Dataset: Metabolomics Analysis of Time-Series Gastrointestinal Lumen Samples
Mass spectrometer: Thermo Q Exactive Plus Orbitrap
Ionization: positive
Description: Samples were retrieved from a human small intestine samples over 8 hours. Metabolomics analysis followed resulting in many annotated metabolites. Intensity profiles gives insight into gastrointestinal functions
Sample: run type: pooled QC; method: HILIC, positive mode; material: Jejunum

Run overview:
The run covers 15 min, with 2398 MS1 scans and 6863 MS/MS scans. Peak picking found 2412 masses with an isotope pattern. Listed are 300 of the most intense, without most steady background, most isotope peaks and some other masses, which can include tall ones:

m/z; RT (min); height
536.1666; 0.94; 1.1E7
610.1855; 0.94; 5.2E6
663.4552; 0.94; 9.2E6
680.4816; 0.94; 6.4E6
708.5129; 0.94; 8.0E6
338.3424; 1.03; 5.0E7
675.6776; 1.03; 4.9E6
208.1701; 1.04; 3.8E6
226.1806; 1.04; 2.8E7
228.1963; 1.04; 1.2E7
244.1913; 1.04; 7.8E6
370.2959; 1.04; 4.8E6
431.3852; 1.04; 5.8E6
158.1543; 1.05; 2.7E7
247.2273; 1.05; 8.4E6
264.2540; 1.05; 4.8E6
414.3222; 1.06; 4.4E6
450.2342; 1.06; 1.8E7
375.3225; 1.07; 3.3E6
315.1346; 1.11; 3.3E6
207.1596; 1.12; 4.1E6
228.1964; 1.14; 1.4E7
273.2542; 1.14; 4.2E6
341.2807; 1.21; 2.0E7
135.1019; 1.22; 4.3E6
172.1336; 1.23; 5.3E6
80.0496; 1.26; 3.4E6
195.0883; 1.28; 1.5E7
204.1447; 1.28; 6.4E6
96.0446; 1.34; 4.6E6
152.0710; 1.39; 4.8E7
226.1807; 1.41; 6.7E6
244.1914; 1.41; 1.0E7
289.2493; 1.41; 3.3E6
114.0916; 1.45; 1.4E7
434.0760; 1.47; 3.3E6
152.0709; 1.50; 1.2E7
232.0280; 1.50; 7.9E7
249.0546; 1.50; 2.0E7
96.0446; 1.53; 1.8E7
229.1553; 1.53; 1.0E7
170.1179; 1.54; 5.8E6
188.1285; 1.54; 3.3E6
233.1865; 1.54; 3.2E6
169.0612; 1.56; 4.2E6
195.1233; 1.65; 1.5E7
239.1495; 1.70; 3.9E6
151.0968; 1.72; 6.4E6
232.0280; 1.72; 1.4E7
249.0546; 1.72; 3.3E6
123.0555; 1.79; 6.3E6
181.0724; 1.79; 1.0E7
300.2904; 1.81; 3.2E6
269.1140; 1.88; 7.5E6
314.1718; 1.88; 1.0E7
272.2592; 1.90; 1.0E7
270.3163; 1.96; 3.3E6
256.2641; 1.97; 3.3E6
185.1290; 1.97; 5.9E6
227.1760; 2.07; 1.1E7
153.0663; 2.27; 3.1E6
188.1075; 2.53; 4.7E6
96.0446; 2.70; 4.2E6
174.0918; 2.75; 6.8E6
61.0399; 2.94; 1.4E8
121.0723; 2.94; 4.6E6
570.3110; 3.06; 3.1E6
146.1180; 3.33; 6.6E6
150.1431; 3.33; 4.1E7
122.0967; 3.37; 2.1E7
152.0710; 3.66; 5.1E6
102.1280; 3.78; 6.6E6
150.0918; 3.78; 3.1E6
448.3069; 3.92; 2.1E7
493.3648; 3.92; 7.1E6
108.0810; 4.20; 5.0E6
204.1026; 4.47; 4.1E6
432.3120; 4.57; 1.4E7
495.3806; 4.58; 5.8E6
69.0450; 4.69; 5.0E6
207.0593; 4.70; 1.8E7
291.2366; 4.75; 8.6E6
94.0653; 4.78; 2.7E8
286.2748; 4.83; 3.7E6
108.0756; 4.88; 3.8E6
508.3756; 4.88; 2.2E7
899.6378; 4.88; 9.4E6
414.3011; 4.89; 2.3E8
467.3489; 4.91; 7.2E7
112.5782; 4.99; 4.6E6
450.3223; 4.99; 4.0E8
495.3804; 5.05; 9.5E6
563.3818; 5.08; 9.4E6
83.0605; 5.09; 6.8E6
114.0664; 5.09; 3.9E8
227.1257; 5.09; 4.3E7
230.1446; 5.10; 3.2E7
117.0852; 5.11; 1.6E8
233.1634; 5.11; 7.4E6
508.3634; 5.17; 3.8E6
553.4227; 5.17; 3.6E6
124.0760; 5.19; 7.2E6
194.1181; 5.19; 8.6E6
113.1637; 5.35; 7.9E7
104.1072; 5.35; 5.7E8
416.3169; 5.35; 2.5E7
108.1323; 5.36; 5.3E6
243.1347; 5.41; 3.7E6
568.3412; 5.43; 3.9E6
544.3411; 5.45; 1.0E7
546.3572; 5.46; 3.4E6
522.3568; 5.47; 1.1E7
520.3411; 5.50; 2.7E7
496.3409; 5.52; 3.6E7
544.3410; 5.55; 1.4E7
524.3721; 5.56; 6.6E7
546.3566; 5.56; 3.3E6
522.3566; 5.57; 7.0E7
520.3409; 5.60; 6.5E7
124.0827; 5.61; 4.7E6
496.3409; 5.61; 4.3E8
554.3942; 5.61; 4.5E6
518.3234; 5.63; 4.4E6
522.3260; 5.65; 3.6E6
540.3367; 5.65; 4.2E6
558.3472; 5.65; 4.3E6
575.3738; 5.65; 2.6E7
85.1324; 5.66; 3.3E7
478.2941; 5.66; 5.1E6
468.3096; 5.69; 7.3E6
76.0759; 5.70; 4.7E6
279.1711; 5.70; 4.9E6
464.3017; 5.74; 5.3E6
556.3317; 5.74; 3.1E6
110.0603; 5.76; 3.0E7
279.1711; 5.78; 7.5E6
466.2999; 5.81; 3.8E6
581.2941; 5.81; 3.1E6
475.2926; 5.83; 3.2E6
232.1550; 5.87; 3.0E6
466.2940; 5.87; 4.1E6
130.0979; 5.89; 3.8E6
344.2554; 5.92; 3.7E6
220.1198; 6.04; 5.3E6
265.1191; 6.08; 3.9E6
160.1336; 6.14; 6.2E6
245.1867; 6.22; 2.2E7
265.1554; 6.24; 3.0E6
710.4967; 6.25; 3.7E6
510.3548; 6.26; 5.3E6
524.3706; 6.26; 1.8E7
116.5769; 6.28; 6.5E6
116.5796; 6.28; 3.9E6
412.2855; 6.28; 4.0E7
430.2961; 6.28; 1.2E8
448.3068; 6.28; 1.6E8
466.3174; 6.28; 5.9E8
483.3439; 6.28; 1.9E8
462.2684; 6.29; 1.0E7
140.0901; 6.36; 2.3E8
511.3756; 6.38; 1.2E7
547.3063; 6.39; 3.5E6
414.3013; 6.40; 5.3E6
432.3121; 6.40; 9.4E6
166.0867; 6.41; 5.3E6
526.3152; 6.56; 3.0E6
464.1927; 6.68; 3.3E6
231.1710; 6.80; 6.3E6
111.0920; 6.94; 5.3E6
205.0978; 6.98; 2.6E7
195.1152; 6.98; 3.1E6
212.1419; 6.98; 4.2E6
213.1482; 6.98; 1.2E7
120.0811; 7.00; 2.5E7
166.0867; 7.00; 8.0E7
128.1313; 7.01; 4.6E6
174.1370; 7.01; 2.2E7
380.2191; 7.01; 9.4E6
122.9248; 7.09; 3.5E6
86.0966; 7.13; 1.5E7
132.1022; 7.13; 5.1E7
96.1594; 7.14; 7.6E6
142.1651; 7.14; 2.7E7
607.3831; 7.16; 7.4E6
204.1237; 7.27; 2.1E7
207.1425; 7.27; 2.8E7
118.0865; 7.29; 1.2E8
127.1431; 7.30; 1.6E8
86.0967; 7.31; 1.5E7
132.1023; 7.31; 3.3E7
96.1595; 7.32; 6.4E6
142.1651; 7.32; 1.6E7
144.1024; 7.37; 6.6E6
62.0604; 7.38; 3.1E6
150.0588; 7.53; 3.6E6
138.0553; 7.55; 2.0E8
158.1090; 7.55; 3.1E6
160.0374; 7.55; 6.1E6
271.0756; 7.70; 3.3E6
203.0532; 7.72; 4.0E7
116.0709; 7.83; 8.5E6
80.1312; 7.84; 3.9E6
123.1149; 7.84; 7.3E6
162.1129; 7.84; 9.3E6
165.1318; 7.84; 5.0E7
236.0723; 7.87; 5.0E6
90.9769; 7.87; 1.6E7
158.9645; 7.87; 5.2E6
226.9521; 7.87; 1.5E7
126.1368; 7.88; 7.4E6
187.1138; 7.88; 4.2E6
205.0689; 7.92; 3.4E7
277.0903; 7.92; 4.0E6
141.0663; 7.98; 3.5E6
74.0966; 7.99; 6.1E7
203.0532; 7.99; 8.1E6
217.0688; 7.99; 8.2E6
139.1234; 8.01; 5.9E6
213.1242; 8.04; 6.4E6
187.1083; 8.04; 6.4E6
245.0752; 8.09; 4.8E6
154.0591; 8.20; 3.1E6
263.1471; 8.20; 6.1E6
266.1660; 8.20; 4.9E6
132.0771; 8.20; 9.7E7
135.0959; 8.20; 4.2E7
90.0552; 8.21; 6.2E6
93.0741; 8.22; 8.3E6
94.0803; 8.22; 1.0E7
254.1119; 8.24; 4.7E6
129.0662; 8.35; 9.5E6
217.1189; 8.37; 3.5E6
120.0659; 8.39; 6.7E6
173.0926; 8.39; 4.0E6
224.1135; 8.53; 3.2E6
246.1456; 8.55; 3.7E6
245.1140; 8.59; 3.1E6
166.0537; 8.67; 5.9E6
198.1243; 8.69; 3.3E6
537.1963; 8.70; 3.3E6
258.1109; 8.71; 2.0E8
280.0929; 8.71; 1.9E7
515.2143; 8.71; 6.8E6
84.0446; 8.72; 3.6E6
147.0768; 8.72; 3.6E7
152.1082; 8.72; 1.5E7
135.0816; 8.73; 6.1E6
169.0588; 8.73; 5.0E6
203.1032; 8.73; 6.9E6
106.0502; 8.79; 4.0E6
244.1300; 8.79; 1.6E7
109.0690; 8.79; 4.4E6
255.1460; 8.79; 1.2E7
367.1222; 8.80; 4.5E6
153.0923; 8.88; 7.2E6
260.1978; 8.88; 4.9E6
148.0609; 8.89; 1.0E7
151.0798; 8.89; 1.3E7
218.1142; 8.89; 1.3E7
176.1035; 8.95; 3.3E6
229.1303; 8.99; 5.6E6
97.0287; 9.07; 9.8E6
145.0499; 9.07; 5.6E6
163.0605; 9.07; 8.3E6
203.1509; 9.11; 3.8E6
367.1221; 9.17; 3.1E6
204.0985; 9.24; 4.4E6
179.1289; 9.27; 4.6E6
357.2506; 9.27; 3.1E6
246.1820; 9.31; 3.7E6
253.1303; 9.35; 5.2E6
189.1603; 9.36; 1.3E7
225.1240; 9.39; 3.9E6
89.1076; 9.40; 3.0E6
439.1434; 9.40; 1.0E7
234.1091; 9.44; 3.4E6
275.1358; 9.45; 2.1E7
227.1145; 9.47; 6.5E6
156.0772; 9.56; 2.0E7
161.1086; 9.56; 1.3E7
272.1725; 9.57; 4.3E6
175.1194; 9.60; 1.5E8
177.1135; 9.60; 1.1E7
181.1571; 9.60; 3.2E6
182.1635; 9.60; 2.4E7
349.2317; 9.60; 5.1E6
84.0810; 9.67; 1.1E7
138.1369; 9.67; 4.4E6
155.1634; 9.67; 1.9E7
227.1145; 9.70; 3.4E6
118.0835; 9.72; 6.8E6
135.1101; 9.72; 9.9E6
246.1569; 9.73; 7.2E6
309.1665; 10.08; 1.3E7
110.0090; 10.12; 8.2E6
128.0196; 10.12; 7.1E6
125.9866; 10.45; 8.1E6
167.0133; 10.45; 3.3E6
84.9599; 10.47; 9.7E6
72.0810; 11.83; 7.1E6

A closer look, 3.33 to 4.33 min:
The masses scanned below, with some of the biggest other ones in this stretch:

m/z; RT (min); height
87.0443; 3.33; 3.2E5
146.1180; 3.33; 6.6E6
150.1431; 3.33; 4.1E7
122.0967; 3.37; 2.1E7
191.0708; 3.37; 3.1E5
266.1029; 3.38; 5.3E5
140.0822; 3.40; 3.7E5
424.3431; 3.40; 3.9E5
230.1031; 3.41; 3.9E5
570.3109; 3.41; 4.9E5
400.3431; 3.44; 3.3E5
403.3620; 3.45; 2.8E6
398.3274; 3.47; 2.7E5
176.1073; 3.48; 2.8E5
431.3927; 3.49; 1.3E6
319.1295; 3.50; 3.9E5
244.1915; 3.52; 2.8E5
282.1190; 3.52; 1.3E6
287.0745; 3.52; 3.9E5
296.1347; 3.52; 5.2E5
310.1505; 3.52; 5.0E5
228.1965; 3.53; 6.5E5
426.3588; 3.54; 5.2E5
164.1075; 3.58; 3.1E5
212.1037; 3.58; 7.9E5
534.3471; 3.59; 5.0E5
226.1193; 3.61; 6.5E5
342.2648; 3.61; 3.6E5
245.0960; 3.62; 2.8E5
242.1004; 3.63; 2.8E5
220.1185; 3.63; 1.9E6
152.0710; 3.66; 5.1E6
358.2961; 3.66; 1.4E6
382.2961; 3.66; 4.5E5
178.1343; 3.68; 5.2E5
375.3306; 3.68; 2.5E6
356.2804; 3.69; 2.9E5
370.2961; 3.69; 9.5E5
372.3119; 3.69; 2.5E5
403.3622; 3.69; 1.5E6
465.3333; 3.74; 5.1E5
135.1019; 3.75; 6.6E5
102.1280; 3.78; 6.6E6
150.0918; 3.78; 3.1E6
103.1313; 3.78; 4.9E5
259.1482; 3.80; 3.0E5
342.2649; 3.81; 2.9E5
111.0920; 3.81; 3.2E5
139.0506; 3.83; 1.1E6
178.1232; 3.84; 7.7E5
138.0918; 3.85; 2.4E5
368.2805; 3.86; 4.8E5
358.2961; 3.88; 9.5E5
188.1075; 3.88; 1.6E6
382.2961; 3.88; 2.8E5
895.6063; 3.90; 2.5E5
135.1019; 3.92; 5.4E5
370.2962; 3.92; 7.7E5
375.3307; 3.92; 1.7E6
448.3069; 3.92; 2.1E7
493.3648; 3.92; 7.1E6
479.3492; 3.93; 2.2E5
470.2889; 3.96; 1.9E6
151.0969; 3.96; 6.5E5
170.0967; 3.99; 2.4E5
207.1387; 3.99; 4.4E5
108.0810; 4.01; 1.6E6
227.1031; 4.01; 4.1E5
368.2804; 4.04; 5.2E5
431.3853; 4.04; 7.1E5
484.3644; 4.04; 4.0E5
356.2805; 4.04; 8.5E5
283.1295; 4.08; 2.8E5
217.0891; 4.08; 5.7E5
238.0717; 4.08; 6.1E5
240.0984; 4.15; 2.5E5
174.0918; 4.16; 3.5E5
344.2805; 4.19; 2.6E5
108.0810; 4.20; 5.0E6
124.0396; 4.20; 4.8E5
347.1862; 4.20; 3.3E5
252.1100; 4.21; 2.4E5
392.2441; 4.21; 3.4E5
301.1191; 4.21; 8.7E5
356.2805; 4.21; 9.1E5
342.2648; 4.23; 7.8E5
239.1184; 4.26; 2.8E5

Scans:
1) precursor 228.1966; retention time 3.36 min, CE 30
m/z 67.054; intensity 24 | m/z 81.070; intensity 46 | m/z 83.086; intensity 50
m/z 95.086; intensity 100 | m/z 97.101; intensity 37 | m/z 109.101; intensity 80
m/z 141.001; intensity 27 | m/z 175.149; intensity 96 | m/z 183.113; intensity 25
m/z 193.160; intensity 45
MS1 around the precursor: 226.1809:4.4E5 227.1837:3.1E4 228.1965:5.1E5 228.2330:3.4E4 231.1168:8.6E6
Peaks explained: 175.149 C13H19+, 109.101 C8H13+, 95.086 C7H11+, 83.086 C6H11+. Ion formula C13H26NO2+; adduct and structure open. Estimated probability 1.00. Class: Fatty Acyls.

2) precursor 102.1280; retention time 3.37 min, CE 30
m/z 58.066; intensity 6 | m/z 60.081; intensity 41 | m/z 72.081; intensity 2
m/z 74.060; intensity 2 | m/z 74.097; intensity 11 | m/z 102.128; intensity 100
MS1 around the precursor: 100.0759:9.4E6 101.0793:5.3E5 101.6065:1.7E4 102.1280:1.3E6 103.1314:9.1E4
Assigned ions: 74.097 C4H12N+, 60.081 C3H10N+, 58.066 C3H8N+. Ion formula C6H16N+; adduct and structure open. Estimated probability 1.00. Class: Organonitrogen compounds.

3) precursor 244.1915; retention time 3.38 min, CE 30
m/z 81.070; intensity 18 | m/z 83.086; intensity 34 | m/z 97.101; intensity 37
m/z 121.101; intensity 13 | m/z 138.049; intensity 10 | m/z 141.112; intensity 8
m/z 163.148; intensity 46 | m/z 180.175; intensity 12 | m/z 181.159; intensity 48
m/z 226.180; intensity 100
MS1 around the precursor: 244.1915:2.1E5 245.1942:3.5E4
Assigned product ions: 226.180 C13H24NO2+, 181.159 C12H21O+. Ion C13H26NO3+, likely [M+H]+ of C13H25NO3; structure open. Estimated probability 0.96. Class: Fatty Acyls.
Possible structures for C13H25NO3 [M+H]+ (probability):
- 12-formamidododecanoic acid, O=CNCCCCCCCCCCCC(=O)O, p=16%
- N-Undecanoylglycine, CCCCCCCCCCC(=O)NCC(=O)O, p=9%
- 13-amino-13-oxotridecanoic acid, NC(=O)CCCCCCCCCCCC(=O)O (in silico), p=3%
- something else, p=72%

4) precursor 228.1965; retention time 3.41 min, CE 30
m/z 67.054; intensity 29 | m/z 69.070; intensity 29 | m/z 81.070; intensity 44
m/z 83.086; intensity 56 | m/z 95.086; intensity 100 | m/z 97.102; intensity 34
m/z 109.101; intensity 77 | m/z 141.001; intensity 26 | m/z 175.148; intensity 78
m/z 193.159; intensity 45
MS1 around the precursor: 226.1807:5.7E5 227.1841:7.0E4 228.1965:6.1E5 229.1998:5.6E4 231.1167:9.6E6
Ion formula C13H26NO2+; adduct and structure open. Estimated probability 1.00.

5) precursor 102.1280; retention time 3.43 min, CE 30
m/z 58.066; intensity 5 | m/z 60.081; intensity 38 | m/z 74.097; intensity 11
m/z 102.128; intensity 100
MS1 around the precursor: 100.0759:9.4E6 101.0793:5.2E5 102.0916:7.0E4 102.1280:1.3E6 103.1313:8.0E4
Ion formula C6H16N+; adduct and structure open. Estimated probability 1.00. Class: Organonitrogen compounds.

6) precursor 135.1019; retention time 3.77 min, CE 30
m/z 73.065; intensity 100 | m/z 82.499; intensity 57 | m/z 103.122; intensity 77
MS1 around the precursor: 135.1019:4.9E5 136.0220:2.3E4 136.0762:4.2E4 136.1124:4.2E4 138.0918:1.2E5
Ion formula C6H15O3+; adduct and structure open. This scan alone may not settle the call. Some main peaks are unassigned, so the spectrum may be mixed.

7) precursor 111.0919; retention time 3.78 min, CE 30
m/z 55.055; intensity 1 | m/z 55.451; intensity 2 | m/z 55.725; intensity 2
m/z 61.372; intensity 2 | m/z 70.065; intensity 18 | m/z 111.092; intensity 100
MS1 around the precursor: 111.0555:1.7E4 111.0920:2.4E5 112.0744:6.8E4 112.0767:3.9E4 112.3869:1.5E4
Ion formula C6H11N2+; adduct and structure open. Estimated probability 1.00.

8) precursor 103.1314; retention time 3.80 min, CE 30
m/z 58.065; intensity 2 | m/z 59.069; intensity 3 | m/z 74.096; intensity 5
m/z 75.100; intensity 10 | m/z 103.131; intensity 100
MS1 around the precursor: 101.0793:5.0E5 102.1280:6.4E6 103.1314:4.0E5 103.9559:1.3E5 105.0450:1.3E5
Neutral losses: C2H4 to 75.100. Ion formula C6H16N+; adduct and structure open. What was isolated is the M+1 isotope of that ion.

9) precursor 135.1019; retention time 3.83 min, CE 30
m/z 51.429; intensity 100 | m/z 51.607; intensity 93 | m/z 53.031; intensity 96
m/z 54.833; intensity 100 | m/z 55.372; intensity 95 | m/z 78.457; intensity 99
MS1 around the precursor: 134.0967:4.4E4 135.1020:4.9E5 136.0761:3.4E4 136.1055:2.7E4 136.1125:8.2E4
Ion formula probably C6H15O3+. This scan alone may not settle the call. Some main peaks are unassigned, so the spectrum may be mixed.

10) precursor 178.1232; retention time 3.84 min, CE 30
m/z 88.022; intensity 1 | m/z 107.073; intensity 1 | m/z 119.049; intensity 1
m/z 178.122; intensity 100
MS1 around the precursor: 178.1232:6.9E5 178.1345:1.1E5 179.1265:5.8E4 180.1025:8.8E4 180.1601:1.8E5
Neutral losses: C3H9N to 119.049. Ion C11H16NO+, likely [M+H]+ of C11H15NO; structure open. Estimated probability 0.85.

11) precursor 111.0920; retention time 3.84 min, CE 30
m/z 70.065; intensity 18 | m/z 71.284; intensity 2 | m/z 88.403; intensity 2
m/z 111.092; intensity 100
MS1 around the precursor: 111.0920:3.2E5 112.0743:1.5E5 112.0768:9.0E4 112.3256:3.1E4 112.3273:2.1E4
Ion formula C6H11N2+; adduct and structure open. This scan alone may not settle the call. Estimated probability 0.98.

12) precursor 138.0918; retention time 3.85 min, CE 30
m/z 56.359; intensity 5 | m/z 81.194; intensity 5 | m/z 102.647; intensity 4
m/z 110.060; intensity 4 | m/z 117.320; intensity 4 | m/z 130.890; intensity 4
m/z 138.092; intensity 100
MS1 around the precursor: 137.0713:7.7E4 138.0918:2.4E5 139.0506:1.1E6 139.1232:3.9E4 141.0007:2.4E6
Neutral losses: C2H4 to 110.060. Ion formula C8H12NO+; adduct and structure open. This scan alone may not settle the call.

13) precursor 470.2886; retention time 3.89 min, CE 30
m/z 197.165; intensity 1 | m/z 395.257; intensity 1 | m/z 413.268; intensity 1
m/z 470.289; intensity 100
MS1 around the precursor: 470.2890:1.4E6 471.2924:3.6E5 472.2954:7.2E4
Neutral losses: C2H5NO2 to 395.257. Ion formula probably C26H41NNaO5+. This scan alone may not settle the call. Estimated probability 0.86.
Possible structures for C26H41NO5 [M+Na]+ (probability):
- CC(CCC(=O)NCC(=O)O)C1CCC2C3C(O)CC4CC(=O)CCC4(C)C3CCC12C (in silico), p=8%
- 7-oxo-glycolithocholate, CC(CCC(=O)NCC(=O)O)C1CCC2C3C(=O)CC4CC(O)CCC4(C)C3CCC12C, p=5%
- CC(CCC(=O)NCC(=O)O)C1CCC2C3CCC4CC(O)CCC4(C)C3CC(=O)C12C (in silico), p=3%
- something else, p=84%

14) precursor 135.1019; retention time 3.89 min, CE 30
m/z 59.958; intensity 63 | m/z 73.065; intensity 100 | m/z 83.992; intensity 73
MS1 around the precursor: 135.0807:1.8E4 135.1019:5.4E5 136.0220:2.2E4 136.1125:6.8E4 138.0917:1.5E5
Ion C6H15O3+, likely [M+H]+ of C6H14O3; structure open.

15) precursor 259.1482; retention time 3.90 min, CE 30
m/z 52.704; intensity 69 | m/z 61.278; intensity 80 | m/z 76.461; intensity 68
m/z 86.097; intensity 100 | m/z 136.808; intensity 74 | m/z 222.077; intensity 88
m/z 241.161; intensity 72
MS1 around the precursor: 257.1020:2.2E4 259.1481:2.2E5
Ion formula C12H23N2O2S+; adduct and structure open. This ion alone may not settle the call. Some main peaks are unassigned, so the spectrum may be mixed.

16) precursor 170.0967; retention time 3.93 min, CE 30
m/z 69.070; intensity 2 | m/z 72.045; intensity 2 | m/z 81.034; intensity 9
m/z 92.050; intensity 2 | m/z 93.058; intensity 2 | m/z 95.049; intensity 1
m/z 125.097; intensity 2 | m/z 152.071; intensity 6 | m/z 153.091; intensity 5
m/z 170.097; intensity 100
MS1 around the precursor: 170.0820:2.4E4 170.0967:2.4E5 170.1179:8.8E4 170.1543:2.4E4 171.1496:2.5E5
Neutral losses: C6H6 to 92.050. Ion formula C12H12N+; adduct and structure open.

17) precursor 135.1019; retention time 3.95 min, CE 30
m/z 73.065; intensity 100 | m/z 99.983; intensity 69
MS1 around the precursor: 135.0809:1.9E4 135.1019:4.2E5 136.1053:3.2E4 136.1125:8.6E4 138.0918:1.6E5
Ion C6H15O3+, likely [M+H]+ of C6H14O3; structure open. Estimated probability 0.72. Class: Organooxygen compounds. This scan alone may not settle the call.
Possible structures for C6H14O3 [M+H]+ (probability):
- 2-(2-Ethoxyethoxy)ethanol, CCOCCOCCO, p=28%
- something else, p=72%

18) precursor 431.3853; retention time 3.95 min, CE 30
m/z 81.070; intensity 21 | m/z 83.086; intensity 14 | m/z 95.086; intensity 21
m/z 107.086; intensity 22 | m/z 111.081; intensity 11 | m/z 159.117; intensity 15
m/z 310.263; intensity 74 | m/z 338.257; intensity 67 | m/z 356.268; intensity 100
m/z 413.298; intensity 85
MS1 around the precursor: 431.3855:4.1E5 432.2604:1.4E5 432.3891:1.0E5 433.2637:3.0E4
Fragments with one fitting formula: 159.117 C12H15+, 107.086 C8H11+, 95.086 C7H11+, 83.086 C6H11+, 81.070 C6H9+.

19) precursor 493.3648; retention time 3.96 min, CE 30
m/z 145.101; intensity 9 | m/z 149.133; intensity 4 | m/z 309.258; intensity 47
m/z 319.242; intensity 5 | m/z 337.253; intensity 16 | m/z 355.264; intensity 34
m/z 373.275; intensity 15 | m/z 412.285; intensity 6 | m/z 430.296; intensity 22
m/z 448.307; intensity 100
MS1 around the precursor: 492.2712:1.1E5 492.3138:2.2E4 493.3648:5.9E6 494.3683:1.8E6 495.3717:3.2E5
Neutral losses: C2H7N to 448.307. Ion C28H49N2O5+, likely [M+NH4]+ of C28H45NO5; structure open. Estimated probability 0.81.

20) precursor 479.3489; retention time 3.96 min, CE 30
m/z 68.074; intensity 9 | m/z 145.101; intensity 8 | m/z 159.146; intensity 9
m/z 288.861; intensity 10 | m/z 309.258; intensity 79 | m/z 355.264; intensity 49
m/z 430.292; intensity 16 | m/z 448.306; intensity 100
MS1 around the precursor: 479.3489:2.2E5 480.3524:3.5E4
Neutral losses: CH5N to 448.306. Formula candidates: C27H47N2O5+, score 0.33.

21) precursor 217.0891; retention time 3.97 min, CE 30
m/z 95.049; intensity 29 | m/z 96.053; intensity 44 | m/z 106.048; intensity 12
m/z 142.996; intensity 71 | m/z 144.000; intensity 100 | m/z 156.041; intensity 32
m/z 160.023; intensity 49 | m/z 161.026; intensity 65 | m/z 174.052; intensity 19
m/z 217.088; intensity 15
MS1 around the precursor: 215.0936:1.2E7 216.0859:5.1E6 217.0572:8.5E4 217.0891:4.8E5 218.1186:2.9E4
Reads as magnesium adduct ion (MgC4H16N3O4Na+). Estimated probability 0.55.

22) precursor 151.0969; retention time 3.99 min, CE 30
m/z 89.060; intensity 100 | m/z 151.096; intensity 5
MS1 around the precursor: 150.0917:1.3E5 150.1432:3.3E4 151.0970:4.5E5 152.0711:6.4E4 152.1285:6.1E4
[M+H]+ of C6H14O4, probably Triethylene glycol, OCCOCCOCCO. Estimated probability 0.81. Class: Organooxygen compounds.
Possible structures for C6H14O4 [M+H]+ (probability):
- Triethylene glycol, OCCOCCOCCO, p=81%
- something else, p=19%

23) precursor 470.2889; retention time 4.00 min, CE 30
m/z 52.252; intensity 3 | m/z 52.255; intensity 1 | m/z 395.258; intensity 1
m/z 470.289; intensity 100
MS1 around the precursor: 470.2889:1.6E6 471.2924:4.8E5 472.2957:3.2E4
Neutral losses: C2H5NO2 to 395.258. Ion formula probably C26H41NNaO5+. This scan alone may not settle the call.

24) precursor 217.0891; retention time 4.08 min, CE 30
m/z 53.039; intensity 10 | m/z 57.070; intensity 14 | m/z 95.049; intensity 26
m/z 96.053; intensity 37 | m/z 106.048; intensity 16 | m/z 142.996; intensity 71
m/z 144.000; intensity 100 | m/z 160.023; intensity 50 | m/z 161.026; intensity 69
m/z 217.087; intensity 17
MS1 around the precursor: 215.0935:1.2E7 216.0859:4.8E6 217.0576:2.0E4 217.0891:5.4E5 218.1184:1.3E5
Reads as magnesium adduct ion (MgC4H16N3O4Na+). Estimated probability 0.55.

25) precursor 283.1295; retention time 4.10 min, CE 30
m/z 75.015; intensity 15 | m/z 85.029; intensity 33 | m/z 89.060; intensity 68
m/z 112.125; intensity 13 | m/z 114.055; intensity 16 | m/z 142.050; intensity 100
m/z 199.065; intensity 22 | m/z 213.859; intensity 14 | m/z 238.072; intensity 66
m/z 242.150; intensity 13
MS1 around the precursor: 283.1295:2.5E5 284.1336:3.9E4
Neutral losses: C2H7N to 238.072. Ion formula probably C13H19N2O5+. Estimated probability 0.81.

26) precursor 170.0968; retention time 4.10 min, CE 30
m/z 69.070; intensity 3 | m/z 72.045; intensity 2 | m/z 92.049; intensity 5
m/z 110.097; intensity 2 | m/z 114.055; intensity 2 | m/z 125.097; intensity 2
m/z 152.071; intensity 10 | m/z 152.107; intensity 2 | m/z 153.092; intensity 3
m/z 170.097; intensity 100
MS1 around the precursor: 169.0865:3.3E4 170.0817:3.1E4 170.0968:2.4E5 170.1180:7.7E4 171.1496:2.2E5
Neutral losses: C6H6 to 92.049. Ion formula C12H12N+; adduct and structure open. May be an in-source fragment.

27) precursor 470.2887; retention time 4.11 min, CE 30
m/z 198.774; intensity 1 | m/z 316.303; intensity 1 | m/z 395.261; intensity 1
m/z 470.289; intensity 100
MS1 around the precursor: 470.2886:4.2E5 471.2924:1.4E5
Ion formula C26H41NNaO5+; adduct and structure open. This scan alone may not settle the call.

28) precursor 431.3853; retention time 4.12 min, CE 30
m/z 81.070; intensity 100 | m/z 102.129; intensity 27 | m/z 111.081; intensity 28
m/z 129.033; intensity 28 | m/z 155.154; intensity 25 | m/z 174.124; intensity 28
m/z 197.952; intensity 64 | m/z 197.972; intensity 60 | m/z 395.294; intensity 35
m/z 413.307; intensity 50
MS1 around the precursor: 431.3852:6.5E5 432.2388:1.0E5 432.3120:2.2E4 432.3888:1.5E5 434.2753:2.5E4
Ion formula probably C24H51N2O4+. This scan alone may not settle the call.

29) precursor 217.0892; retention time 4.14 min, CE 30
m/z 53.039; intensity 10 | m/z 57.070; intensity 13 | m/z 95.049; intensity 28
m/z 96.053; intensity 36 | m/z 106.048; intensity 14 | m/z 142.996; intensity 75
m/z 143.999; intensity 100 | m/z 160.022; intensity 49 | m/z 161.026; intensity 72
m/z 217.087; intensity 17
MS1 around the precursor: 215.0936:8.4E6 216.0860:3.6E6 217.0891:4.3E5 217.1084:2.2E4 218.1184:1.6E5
Reads as magnesium adduct ion (MgC4H16N3O4Na+). Estimated probability 0.55.

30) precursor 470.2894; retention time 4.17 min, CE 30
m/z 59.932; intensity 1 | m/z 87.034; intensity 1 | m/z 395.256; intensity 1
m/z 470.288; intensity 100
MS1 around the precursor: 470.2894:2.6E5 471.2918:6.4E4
Neutral losses: C2H5NO2 to 395.256. Ion formula probably C26H41NNaO5+. This scan alone may not settle the call.

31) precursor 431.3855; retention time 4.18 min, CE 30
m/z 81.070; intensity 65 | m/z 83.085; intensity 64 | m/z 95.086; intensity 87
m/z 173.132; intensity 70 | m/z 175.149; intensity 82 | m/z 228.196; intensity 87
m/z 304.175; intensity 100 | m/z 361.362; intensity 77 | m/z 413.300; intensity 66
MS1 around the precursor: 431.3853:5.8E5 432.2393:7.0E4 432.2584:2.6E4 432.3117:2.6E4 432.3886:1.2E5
Ion formula probably C24H51N2O4+. This scan alone may not settle the call. Estimated probability 0.77.

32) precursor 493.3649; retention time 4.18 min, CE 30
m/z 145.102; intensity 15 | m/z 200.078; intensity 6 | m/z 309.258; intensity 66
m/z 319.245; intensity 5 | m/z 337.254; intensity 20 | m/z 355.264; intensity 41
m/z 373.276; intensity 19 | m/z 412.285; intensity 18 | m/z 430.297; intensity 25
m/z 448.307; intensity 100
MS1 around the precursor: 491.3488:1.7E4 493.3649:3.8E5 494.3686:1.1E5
Neutral losses: C2H7N to 448.307. Assigned ions: 448.307 C26H42NO5+, 430.297 C26H40NO4+, 373.276 C24H37O3+. Ion C28H49N2O5+, likely [M+NH4]+ of C28H45NO5; structure open. Estimated probability 0.80.

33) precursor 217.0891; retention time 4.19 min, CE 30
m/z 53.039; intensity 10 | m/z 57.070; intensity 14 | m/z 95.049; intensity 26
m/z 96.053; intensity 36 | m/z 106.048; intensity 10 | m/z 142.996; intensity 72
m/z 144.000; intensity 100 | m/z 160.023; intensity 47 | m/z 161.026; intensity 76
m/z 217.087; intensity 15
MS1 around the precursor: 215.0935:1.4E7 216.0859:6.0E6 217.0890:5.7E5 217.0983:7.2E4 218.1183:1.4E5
Reads as magnesium adduct ion (MgC4H16N3O4Na+). Estimated probability 0.55.

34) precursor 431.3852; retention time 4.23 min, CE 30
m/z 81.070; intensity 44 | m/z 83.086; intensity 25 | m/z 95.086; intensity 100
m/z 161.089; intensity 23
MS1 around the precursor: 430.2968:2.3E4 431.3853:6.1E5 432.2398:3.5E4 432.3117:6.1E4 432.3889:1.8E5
Ion formula probably C24H51N2O4+. This scan alone may not settle the call. Estimated probability 0.77.

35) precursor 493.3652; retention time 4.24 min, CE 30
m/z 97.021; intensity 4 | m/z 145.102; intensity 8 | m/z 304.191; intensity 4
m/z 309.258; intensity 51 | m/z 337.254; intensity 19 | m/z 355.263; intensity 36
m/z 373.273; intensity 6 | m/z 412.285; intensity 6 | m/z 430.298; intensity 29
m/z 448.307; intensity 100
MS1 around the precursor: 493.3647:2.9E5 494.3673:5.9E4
Neutral losses: C2H7N to 448.307. Ion C28H49N2O5+, likely [M+NH4]+ of C28H45NO5; structure open. Estimated probability 0.80.

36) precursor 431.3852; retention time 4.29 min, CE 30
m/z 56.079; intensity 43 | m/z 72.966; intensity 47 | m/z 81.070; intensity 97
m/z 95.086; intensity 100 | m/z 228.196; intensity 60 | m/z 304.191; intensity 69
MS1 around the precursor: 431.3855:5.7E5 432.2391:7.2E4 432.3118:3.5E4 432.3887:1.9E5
Ion formula probably C24H51N2O4+. This scan alone may not settle the call. Estimated probability 0.77.

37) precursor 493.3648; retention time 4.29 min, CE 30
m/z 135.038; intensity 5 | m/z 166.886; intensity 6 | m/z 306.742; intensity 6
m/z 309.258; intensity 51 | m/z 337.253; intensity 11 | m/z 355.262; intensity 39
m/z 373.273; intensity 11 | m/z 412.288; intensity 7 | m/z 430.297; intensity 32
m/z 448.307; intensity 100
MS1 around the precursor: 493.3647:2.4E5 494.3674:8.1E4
Neutral losses: C2H7N to 448.307. Peaks explained: 448.307 C26H42NO5+, 430.297 C26H40NO4+. Ion C28H49N2O5+, likely [M+NH4]+ of C28H45NO5; structure open. Estimated probability 0.79.

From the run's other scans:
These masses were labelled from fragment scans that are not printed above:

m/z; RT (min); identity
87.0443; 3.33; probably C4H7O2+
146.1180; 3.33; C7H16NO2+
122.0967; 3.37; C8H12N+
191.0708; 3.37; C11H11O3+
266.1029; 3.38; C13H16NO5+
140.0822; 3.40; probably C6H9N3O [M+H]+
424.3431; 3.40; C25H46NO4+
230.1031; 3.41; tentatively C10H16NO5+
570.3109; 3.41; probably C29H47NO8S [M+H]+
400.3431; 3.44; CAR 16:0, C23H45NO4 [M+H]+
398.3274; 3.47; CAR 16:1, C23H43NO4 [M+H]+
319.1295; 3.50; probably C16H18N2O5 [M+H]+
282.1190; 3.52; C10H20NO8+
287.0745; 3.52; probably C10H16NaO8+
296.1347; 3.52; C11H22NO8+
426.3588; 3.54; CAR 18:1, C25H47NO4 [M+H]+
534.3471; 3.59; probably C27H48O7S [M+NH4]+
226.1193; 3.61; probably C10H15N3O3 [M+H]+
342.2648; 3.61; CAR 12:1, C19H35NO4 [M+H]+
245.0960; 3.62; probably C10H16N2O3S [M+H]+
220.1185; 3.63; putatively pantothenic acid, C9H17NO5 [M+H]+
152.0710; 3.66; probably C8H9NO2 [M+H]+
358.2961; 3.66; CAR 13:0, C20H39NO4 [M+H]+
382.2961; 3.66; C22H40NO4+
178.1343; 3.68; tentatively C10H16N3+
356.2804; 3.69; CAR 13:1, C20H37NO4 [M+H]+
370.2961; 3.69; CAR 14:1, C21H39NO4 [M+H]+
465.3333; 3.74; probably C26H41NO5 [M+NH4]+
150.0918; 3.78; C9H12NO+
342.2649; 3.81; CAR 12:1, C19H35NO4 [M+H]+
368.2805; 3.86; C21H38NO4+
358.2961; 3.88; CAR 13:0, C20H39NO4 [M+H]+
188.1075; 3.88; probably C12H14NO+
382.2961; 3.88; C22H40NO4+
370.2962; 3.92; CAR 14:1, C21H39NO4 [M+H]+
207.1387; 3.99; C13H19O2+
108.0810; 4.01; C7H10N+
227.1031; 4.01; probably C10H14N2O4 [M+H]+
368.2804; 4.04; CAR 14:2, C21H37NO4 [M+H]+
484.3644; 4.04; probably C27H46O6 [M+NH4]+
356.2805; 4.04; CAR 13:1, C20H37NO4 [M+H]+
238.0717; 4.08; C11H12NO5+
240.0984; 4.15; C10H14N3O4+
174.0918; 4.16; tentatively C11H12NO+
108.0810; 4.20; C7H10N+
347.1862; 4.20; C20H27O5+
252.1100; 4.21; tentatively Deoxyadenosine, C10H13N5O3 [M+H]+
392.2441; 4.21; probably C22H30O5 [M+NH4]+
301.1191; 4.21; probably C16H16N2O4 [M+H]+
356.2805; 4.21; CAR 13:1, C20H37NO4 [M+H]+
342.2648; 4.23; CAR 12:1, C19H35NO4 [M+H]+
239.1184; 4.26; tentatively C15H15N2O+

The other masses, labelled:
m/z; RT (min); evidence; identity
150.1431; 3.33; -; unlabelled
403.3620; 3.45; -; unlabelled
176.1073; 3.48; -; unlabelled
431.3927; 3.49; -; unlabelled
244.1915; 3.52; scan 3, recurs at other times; probably C13H25NO3 [M+H]+ (perhaps background, or a peak's tail)
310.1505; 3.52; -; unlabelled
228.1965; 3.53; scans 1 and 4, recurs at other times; C13H26NO2+ (perhaps background, or a peak's tail)
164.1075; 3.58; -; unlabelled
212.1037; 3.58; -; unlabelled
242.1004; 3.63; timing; probably [M+Na]+ of the molecule that gives 220.1185 (putatively pantothenic acid)
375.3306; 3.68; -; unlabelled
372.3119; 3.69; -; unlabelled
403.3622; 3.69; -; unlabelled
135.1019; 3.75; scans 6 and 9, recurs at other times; probably C6H15O3+ (the spectrum may be mixed) (perhaps background, or a peak's tail)
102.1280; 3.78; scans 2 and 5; C6H16N+
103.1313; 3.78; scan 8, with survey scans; probably an isotope peak of 102.1280
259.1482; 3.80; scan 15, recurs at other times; probably C12H23N2O2S+ (the spectrum may be mixed) (perhaps background, or a peak's tail)
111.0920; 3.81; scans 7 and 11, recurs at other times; C6H11N2+ (perhaps background, or a peak's tail)
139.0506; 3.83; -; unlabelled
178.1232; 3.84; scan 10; probably C11H15NO [M+H]+
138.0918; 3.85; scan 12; probably C8H12NO+
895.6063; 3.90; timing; probably [2M+H]+ of the molecule that gives 470.2889 (tentatively C26H41NO5)
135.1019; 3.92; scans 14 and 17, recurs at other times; probably C6H14O3 [M+H]+ (perhaps background, or a peak's tail)
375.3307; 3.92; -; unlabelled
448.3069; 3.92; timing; probably [M+H]+ of the molecule that gives 470.2889 (tentatively C26H41NO5)
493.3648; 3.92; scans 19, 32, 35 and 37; probably C28H45NO5 [M+NH4]+
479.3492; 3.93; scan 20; unlabelled
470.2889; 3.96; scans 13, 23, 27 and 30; tentatively C26H41NNaO5+, which with 448.3069 and 895.6063 fits [M+Na]+ of C26H41NO5
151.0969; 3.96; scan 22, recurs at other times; likely Triethylene glycol, C6H14O4 [M+H]+, usually a lab contaminant (perhaps background, or a peak's tail)
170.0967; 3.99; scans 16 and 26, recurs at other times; probably C12H12N+ (perhaps background, or a peak's tail)
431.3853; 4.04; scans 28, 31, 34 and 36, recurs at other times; tentatively C24H51N2O4+ (perhaps background, or a peak's tail)
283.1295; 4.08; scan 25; tentatively C13H19N2O5+
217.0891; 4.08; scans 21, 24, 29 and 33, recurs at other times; probably a magnesium adduct ion (perhaps background, or a peak's tail)
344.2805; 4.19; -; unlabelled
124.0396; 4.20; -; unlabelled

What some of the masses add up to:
- At 3.63 min, 2 masses probably come from one molecule, putatively pantothenic acid (C9H17NO5): 220.1185 [M+H]+ and 242.1004 [M+Na]+.
- At 3.96 min, 3 masses probably come from one molecule, C26H41NO5: 470.2889 [M+Na]+, 448.3069 [M+H]+ and 895.6063 [2M+H]+.